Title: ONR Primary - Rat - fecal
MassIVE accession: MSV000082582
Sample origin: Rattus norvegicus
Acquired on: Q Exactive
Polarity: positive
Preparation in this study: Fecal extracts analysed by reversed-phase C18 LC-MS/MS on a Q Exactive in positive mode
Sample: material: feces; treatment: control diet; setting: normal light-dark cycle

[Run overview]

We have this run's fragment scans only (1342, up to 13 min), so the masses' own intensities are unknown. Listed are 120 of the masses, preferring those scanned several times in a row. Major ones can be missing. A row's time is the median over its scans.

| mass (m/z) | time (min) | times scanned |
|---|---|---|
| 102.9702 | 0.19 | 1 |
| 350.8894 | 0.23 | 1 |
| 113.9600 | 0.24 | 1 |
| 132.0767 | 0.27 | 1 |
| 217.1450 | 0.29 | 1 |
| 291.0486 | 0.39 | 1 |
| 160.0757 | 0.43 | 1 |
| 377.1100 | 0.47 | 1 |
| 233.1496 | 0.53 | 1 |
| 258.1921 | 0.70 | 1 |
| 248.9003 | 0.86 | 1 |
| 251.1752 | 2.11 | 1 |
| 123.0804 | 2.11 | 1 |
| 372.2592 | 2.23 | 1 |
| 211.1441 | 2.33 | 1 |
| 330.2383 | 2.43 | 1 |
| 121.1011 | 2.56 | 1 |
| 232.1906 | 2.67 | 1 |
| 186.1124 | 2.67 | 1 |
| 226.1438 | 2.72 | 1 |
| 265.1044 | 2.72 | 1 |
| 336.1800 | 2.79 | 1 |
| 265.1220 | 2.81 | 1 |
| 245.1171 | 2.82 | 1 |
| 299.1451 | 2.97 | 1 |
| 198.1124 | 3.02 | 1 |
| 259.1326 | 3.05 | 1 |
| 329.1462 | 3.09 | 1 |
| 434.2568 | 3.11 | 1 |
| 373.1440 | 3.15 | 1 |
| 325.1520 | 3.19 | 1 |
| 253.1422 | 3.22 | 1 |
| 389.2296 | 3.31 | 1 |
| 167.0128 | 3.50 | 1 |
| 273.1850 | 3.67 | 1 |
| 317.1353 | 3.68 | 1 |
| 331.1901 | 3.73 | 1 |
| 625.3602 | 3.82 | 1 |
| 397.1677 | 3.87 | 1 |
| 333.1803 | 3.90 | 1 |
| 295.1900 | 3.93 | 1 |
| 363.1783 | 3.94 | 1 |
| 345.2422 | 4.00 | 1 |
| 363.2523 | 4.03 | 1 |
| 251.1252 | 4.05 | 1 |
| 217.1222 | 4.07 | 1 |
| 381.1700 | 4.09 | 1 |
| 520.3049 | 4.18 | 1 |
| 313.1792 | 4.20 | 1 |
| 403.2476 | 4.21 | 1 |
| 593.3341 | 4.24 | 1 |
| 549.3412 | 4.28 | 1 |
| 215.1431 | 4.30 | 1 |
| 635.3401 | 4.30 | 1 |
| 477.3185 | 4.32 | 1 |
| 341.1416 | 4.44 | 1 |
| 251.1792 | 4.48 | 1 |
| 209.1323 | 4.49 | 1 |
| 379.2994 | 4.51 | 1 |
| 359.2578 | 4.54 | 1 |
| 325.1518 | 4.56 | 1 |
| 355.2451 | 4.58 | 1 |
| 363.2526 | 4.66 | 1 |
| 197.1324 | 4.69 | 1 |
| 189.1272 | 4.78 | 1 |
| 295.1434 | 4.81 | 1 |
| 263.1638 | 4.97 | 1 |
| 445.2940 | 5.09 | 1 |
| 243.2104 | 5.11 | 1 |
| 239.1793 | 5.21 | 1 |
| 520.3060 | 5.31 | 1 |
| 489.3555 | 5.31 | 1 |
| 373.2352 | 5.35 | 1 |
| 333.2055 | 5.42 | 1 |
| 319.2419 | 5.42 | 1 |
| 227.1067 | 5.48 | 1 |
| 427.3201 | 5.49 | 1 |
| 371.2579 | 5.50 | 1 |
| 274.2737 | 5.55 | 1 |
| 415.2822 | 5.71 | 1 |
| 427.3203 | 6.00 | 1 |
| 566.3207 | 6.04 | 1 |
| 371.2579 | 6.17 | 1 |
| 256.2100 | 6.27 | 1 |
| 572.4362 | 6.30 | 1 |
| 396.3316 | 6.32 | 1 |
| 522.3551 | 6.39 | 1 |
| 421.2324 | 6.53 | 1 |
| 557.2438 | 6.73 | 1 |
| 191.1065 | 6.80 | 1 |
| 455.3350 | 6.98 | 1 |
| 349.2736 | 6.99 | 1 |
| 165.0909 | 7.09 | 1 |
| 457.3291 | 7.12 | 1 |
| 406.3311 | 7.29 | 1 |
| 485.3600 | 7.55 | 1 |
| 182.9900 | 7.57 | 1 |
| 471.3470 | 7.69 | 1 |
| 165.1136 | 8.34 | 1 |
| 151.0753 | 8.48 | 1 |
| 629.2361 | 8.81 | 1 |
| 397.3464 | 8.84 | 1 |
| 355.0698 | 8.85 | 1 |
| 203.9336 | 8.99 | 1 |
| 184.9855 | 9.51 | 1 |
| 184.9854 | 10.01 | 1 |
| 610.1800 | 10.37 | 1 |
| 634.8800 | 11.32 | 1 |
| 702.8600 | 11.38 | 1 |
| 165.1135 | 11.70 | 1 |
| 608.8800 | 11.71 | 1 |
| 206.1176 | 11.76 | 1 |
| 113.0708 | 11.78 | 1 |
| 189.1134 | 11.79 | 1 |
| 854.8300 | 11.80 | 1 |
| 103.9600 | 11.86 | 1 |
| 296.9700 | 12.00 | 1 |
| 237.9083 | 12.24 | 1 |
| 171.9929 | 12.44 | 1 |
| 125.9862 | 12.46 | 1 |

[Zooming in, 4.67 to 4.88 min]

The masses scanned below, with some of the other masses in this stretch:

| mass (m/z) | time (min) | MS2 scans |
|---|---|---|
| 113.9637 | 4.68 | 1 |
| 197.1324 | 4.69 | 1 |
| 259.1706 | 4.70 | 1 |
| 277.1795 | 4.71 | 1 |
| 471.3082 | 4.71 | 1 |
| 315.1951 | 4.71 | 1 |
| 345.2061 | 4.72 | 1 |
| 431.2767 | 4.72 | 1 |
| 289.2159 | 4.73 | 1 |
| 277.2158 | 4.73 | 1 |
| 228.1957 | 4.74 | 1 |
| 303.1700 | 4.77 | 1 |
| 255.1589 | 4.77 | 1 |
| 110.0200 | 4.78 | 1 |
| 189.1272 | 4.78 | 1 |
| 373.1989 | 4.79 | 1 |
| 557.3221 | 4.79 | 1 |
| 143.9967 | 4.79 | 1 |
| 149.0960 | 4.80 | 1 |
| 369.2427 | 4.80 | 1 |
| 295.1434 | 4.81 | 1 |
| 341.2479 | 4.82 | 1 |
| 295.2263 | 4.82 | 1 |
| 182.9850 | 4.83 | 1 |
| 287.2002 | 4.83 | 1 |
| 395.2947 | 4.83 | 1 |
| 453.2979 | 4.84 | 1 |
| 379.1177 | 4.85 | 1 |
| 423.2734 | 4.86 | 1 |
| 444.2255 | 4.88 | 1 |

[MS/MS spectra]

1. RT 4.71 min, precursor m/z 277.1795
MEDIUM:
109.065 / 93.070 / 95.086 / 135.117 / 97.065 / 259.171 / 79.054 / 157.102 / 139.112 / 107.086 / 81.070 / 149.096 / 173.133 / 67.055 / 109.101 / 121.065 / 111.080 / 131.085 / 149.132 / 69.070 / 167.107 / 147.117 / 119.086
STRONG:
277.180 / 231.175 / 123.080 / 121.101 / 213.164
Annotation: Composition C17H25O3+; not identified further.
Possible structures for C17H24O3 [M+H]+ (probability): 13-Keto-8(14)-Podocarpen-18-oic acid, CC1(C(=O)O)CCCC2(C)C3CCC(=O)C=C3CCC12, p=44% | none of these, p=56%
Assigned peaks: 277.180 C17H25O3+ precursor | 231.175 C16H23O+ | 213.164 C16H21+ | 173.133 C13H17+ | 167.107 C10H15O2+ | 157.102 C12H13+ | 149.132 C11H17+ | 149.096 C10H13O+ | 147.117 C11H15+ | 139.112 C9H15O+ | 135.117 C10H15+ | 131.085 C10H11+ | 123.080 C8H11O+ | 121.101 C9H13+ | 121.065 C8H9O+ | 119.086 C9H11+ | 111.080 C7H11O+ | 109.101 C8H13+ | 109.065 C7H9O+ | 107.086 C8H11+ | 97.065 C6H9O+ | 95.086 C7H11+ | 93.070 C7H9+ | 81.070 C6H9+ | 79.054 C6H7+ | 69.070 C5H9+ | 67.055 C5H7+

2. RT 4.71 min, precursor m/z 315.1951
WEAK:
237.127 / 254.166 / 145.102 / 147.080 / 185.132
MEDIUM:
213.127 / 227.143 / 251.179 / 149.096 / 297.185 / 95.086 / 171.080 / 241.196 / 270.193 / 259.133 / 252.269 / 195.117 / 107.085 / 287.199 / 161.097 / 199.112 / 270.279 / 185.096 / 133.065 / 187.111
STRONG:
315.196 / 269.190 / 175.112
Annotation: Level 3: related to the [M+H-H2O]+ ion of 7-hydroxy-1,4a-dimethyl-9-oxo-7-propan-2-yl-2,3,4,4b,5,6,10,10a-octahydrophenanthrene-1-carboxylic acid, CC(C)C1(O)C=C2C(=O)CC3C(C)(C(=O)O)CCCC3(C)C2CC1, with -H2 (-2.0157 Da). That gives C20H27O3+. The formula is firmer than the structure.
Assigned peaks: 315.196 C20H27O3+ precursor | 297.185 C20H25O2+ | 269.190 C19H25O+ | 259.133 C16H19O3+ | 251.179 C19H23+ | 241.196 C18H25+ | 227.143 C16H19O+ | 213.127 C15H17O+ | 199.112 C14H15O+ | 195.117 C15H15+ | 187.111 C13H15O+ | 185.132 C14H17+ | 175.112 C12H15O+ | 161.097 C11H13O+ | 149.096 C10H13O+ | 147.080 C10H11O+ | 145.102 C11H13+ | 133.065 C9H9O+ | 107.085 C8H11+ | 95.086 C7H11+

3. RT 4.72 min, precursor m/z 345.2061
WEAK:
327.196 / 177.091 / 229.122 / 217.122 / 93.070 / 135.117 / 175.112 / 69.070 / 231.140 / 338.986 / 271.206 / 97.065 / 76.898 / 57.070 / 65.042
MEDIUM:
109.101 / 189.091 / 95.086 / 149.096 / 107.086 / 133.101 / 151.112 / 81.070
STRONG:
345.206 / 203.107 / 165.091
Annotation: Composition C21H29O4+; not identified further.
Assigned peaks: 345.206 C21H29O4+ precursor | 327.196 C21H27O3+ | 229.122 C15H17O2+ | 217.122 C14H17O2+ | 203.107 C13H15O2+ | 189.091 C12H13O2+ | 177.091 C11H13O2+ | 175.112 C12H15O+ | 165.091 C10H13O2+ | 151.112 C10H15O+ | 149.096 C10H13O+ | 135.117 C10H15+ | 133.101 C10H13+ | 109.101 C8H13+ | 107.086 C8H11+ | 95.086 C7H11+ | 93.070 C7H9+ | 81.070 C6H9+ | 69.070 C5H9+

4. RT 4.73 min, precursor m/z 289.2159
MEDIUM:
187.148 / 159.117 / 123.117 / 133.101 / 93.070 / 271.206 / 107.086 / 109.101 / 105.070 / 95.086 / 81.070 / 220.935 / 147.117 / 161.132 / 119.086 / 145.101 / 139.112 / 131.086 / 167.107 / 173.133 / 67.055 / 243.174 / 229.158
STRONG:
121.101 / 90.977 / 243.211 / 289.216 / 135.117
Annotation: Composition C19H29O2+; not identified further.
Assigned peaks: 289.216 C19H29O2+ precursor | 271.206 C19H27O+ | 243.211 C18H27+ | 243.174 C17H23O+ | 229.158 C16H21O+ | 187.148 C14H19+ | 173.133 C13H17+ | 167.107 C10H15O2+ | 161.132 C12H17+ | 159.117 C12H15+ | 147.117 C11H15+ | 145.101 C11H13+ | 139.112 C9H15O+ | 135.117 C10H15+ | 133.101 C10H13+ | 131.086 C10H11+ | 123.117 C9H15+ | 121.101 C9H13+ | 119.086 C9H11+ | 109.101 C8H13+ | 107.086 C8H11+ | 105.070 C8H9+ | 95.086 C7H11+ | 93.070 C7H9+ | 81.070 C6H9+ | 67.055 C5H7+

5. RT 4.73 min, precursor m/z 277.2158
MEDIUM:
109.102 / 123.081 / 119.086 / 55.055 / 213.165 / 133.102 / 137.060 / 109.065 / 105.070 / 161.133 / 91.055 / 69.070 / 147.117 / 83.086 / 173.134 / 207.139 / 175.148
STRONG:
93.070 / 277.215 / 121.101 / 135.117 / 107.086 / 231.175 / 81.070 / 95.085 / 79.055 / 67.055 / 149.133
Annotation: Lipid FA 18:3;O (C18H30O3, [M+H-H2O]+), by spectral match. Compound class: fatty acid.
Assigned peaks: 277.215 C18H29O2+ precursor | 213.165 C16H21+ | 173.134 C13H17+ | 161.133 C12H17+ | 149.133 C11H17+ | 147.117 C11H15+ | 137.060 C8H9O2+ | 135.117 C10H15+ | 133.102 C10H13+ | 123.081 C8H11O+ | 121.101 C9H13+ | 119.086 C9H11+ | 109.102 C8H13+ | 107.086 C8H11+ | 105.070 C8H9+ | 95.085 C7H11+ | 93.070 C7H9+ | 91.055 C7H7+ | 83.086 C6H11+ | 81.070 C6H9+ | 79.055 C6H7+ | 69.070 C5H9+ | 67.055 C5H7+ | 55.055 C4H7+

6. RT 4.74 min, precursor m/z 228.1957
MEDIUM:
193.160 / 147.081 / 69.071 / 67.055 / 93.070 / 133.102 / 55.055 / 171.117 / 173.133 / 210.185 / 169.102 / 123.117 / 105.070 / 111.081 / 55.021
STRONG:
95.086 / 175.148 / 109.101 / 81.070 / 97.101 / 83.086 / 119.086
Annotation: Composition C13H26NO2+; not identified further.
Assigned peaks: 210.185 C13H24NO+ | 193.160 C13H21O+ | 175.148 C13H19+ | 133.102 C10H13+ | 123.117 C9H15+ | 119.086 C9H11+ | 111.081 C7H11O+ | 109.101 C8H13+ | 105.070 C8H9+ | 97.101 C7H13+ | 95.086 C7H11+ | 93.070 C7H9+ | 83.086 C6H11+ | 81.070 C6H9+ | 69.071 C5H9+ | 67.055 C5H7+ | 55.055 C4H7+

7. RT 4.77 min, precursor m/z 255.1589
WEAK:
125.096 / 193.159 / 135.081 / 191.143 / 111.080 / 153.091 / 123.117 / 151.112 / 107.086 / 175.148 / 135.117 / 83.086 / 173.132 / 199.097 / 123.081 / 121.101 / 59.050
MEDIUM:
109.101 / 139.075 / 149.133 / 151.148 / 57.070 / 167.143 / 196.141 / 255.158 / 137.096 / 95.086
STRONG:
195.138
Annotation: C14H23O4+; most likely C14H22O4 as [M+H]+. No structure assigned.
Assigned peaks: 255.158 C14H23O4+ precursor | 195.138 C12H19O2+ | 193.159 C13H21O+ | 167.143 C11H19O+ | 151.148 C11H19+ | 149.133 C11H17+ | 139.075 C8H11O2+ | 137.096 C9H13O+ | 125.096 C8H13O+ | 109.101 C8H13+ | 95.086 C7H11+ | 57.070 C4H9+

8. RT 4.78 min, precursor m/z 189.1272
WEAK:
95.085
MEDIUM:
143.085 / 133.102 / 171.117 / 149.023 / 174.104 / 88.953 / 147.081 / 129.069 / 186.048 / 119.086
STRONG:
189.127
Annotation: Composition C13H17O+; not identified further.
Assigned peaks: 189.127 C13H17O+ precursor | 174.104 C12H14O+• | 171.117 C13H15+ | 147.081 C10H11O+ | 143.085 C11H11+ | 133.102 C10H13+ | 129.069 C10H9+ | 119.086 C9H11+ | 95.085 C7H11+

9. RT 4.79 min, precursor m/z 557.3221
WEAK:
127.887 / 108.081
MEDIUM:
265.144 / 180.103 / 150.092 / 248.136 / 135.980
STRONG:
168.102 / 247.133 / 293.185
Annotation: Formula candidates: C31H45N2O7+ 0.51. If C31H45N2O7+: fragment formulas: 293.185 C16H25N2O3+, 265.144 C15H21O4+, 247.133 C15H19O3+, 180.103 C10H14NO2+, 168.102 C9H14NO2+, 150.092 C9H12NO+, 108.081 C7H10N+.

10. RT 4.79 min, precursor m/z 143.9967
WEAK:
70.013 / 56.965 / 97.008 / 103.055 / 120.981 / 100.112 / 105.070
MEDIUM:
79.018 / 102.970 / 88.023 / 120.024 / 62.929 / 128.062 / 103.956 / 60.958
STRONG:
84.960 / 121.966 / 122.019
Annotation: Likely inorganic or metal-containing ion.

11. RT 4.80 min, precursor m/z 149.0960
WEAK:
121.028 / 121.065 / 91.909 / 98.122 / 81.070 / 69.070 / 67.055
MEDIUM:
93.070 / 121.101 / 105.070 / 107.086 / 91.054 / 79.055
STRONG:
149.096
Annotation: Composition C10H13O+; not identified further.
Assigned peaks: 149.096 C10H13O+ precursor | 121.101 C9H13+ | 121.065 C8H9O+ | 107.086 C8H11+ | 105.070 C8H9+ | 93.070 C7H9+ | 91.054 C7H7+ | 81.070 C6H9+ | 79.055 C6H7+ | 69.070 C5H9+ | 67.055 C5H7+

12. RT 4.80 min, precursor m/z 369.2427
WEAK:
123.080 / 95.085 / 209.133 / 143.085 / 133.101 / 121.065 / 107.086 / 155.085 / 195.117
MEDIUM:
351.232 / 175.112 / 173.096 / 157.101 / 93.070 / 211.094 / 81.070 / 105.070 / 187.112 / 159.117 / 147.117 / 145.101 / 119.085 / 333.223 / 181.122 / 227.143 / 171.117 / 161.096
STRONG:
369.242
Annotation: Composition C24H33O3+; not identified further. Class: Steroids and steroid derivatives.
Assigned peaks: 369.242 C24H33O3+ precursor | 351.232 C24H31O2+ | 333.223 C24H29O+ | 227.143 C16H19O+ | 209.133 C16H17+ | 195.117 C15H15+ | 187.112 C13H15O+ | 181.122 C11H17O2+ | 175.112 C12H15O+ | 173.096 C12H13O+ | 171.117 C13H15+ | 161.096 C11H13O+ | 159.117 C12H15+ | 157.101 C12H13+ | 155.085 C12H11+ | 147.117 C11H15+ | 145.101 C11H13+ | 143.085 C11H11+ | 133.101 C10H13+ | 123.080 C8H11O+ | 121.065 C8H9O+ | 119.085 C9H11+ | 107.086 C8H11+ | 105.070 C8H9+ | 95.085 C7H11+ | 93.070 C7H9+ | 81.070 C6H9+

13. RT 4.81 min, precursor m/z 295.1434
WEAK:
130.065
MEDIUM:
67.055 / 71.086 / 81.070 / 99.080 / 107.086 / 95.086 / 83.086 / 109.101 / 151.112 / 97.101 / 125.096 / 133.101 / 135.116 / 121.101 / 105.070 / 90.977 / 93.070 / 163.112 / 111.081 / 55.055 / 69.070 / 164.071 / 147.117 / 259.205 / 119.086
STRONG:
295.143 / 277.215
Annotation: Ion formula probably C18H19N2O2+. This scan alone may not settle the call.
Assigned peaks: 295.143 C18H19N2O2+ precursor | 164.071 C9H10NO2+ | 163.112 C11H15O+ | 151.112 C10H15O+ | 147.117 C11H15+ | 135.116 C10H15+ | 133.101 C10H13+ | 130.065 C9H8N+ | 125.096 C8H13O+ | 121.101 C9H13+ | 119.086 C9H11+ | 111.081 C7H11O+ | 109.101 C8H13+ | 107.086 C8H11+ | 105.070 C8H9+ | 99.080 C6H11O+ | 97.101 C7H13+ | 95.086 C7H11+ | 93.070 C7H9+ | 83.086 C6H11+ | 81.070 C6H9+ | 71.086 C5H11+ | 69.070 C5H9+ | 67.055 C5H7+ | 55.055 C4H7+

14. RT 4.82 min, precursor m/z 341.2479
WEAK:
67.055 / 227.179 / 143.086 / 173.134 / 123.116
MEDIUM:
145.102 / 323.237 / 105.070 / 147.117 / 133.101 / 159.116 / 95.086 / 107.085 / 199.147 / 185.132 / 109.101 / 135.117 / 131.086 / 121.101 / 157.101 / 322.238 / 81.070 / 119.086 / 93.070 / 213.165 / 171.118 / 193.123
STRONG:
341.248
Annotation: Composition C23H33O2+; not identified further. Class: Steroids and steroid derivatives.
Assigned peaks: 341.248 C23H33O2+ precursor | 323.237 C23H31O+ | 227.179 C17H23+ | 199.147 C15H19+ | 193.123 C12H17O2+ | 185.132 C14H17+ | 171.118 C13H15+ | 159.116 C12H15+ | 157.101 C12H13+ | 147.117 C11H15+ | 145.102 C11H13+ | 143.086 C11H11+ | 135.117 C10H15+ | 133.101 C10H13+ | 131.086 C10H11+ | 123.116 C9H15+ | 121.101 C9H13+ | 119.086 C9H11+ | 109.101 C8H13+ | 107.085 C8H11+ | 105.070 C8H9+ | 95.086 C7H11+ | 93.070 C7H9+ | 81.070 C6H9+ | 67.055 C5H7+

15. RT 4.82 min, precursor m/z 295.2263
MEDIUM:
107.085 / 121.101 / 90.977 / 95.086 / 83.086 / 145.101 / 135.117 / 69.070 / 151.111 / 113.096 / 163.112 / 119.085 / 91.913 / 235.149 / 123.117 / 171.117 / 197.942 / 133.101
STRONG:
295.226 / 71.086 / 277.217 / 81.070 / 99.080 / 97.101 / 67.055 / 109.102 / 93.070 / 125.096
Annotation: Composition C18H31O3+; not identified further.
Assigned peaks: 295.226 C18H31O3+ precursor | 277.217 C18H29O2+ | 163.112 C11H15O+ | 151.111 C10H15O+ | 145.101 C11H13+ | 135.117 C10H15+ | 133.101 C10H13+ | 125.096 C8H13O+ | 123.117 C9H15+ | 121.101 C9H13+ | 119.085 C9H11+ | 113.096 C7H13O+ | 109.102 C8H13+ | 107.085 C8H11+ | 99.080 C6H11O+ | 97.101 C7H13+ | 95.086 C7H11+ | 93.070 C7H9+ | 83.086 C6H11+ | 81.070 C6H9+ | 71.086 C5H11+ | 69.070 C5H9+ | 67.055 C5H7+

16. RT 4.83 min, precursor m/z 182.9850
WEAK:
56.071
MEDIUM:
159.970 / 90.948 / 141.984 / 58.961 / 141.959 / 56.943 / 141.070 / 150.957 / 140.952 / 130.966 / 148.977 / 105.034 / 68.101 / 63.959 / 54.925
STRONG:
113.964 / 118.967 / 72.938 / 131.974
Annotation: Likely inorganic or metal-containing ion.

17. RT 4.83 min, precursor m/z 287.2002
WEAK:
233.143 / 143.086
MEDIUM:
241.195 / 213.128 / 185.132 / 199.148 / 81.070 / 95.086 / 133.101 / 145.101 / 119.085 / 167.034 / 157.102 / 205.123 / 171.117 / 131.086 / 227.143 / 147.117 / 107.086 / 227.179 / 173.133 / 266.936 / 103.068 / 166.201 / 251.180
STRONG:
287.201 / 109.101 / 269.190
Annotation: Composition C19H27O2+; not identified further.
Assigned peaks: 287.201 C19H27O2+ precursor | 269.190 C19H25O+ | 251.180 C19H23+ | 241.195 C18H25+ | 227.179 C17H23+ | 227.143 C16H19O+ | 213.128 C15H17O+ | 205.123 C13H17O2+ | 199.148 C15H19+ | 185.132 C14H17+ | 173.133 C13H17+ | 171.117 C13H15+ | 157.102 C12H13+ | 147.117 C11H15+ | 145.101 C11H13+ | 143.086 C11H11+ | 133.101 C10H13+ | 131.086 C10H11+ | 119.085 C9H11+ | 109.101 C8H13+ | 107.086 C8H11+ | 95.086 C7H11+ | 81.070 C6H9+

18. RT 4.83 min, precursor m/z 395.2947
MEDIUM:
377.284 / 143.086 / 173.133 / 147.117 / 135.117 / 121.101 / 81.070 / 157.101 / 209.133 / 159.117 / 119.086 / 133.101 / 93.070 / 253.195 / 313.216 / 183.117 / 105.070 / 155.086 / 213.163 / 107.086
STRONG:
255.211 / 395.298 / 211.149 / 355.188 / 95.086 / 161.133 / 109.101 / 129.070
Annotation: Precursor loses H2O to 377.284. Low-mass fragments fit 173.133 C13H17+, 161.133 C12H17+, 159.117 C12H15+, 157.101 C12H13+, 155.086 C12H11+, 147.117 C11H15+, 143.086 C11H11+, 135.117 C10H15+, 133.101 C10H13+, 129.070 C10H9+, 121.101 C9H13+, 119.086 C9H11+, 109.101 C8H13+, 107.086 C8H11+, 105.070 C8H9+, 95.086 C7H11+, 93.070 C7H9+, 81.070 C6H9+.

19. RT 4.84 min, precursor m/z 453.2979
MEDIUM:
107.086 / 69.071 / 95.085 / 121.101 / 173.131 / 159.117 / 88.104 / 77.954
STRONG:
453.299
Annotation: Ion formula probably C27H42NaO4+.
Possible structures for C27H42O4 [M+Na]+ (probability): CC(CCCC(C)C1CCC2C3C(O)CC4=CC(=O)CCC4(C)C3CCC12C)C(=O)O, p=17% | none of these, p=83%
Assigned peaks: 453.299 C27H42NaO4+ precursor | 159.117 C12H15+ | 121.101 C9H13+ | 107.086 C8H11+ | 95.085 C7H11+ | 69.071 C5H9+

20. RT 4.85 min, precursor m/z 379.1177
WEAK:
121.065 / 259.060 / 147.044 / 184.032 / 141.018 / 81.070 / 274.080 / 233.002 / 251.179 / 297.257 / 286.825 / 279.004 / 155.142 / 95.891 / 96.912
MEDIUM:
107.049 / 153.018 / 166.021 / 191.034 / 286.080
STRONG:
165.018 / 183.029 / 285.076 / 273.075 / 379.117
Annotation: C22H19O6+; most likely C22H18O6 as [M+H]+. No structure assigned. Class: Diarylheptanoids.
Possible structures for C22H18O6 [M+H]+ (probability): Phelligrin A, O=C1CC(c2ccc(O)cc2)Oc2cc(O)c(Cc3ccccc3O)c(O)c21, p=13% | O=C1CC(c2ccc(O)cc2)Oc2c(Cc3ccccc3O)c(O)cc(O)c21 (in silico), p=4% | none of these, p=83%
Assigned peaks: 379.117 C22H19O6+ precursor | 285.076 C16H13O5+ | 273.075 C15H13O5+ | 191.034 C10H7O4+ | 183.029 C8H7O5+ | 165.018 C8H5O4+ | 153.018 C7H5O4+ | 107.049 C7H7O+

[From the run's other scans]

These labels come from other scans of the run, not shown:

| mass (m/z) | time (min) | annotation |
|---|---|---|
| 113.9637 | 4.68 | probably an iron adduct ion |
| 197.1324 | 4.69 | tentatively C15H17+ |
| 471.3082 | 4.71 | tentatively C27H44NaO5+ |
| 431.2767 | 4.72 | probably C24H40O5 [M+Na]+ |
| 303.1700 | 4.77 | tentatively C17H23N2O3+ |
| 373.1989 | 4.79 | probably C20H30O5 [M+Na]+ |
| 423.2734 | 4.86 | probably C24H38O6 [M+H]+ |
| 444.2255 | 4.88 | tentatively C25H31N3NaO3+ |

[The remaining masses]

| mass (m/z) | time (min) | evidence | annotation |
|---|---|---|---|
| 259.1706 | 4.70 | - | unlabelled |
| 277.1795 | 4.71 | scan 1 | C17H25O3+ |
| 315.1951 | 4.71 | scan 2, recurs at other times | C20H27O3+ (perhaps background, or a peak's tail) |
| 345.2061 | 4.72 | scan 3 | C21H29O4+ |
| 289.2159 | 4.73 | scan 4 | C19H29O2+ |
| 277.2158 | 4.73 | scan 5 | putatively FA 18:3;O, C18H30O3 [M+H-H2O]+ |
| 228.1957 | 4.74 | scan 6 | C13H26NO2+ |
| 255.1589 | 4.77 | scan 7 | probably C14H22O4 [M+H]+ |
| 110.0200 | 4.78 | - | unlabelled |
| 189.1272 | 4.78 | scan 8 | C13H17O+ |
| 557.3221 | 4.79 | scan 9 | unlabelled |
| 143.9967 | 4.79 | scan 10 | probably an inorganic or metal-containing ion |
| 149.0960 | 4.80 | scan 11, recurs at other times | C10H13O+ (perhaps background, or a peak's tail) |
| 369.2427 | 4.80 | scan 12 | C24H33O3+ |
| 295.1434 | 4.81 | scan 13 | tentatively C18H19N2O2+ |
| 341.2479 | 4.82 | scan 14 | C23H33O2+ |
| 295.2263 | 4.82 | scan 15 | C18H31O3+ |
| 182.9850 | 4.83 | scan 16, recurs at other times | probably an inorganic or metal-containing ion (perhaps background, or a peak's tail) |
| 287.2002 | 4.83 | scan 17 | C19H27O2+ |
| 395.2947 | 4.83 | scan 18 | unlabelled |
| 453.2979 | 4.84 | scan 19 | tentatively C27H42NaO4+ |
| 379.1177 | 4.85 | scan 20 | probably C22H18O6 [M+H]+ |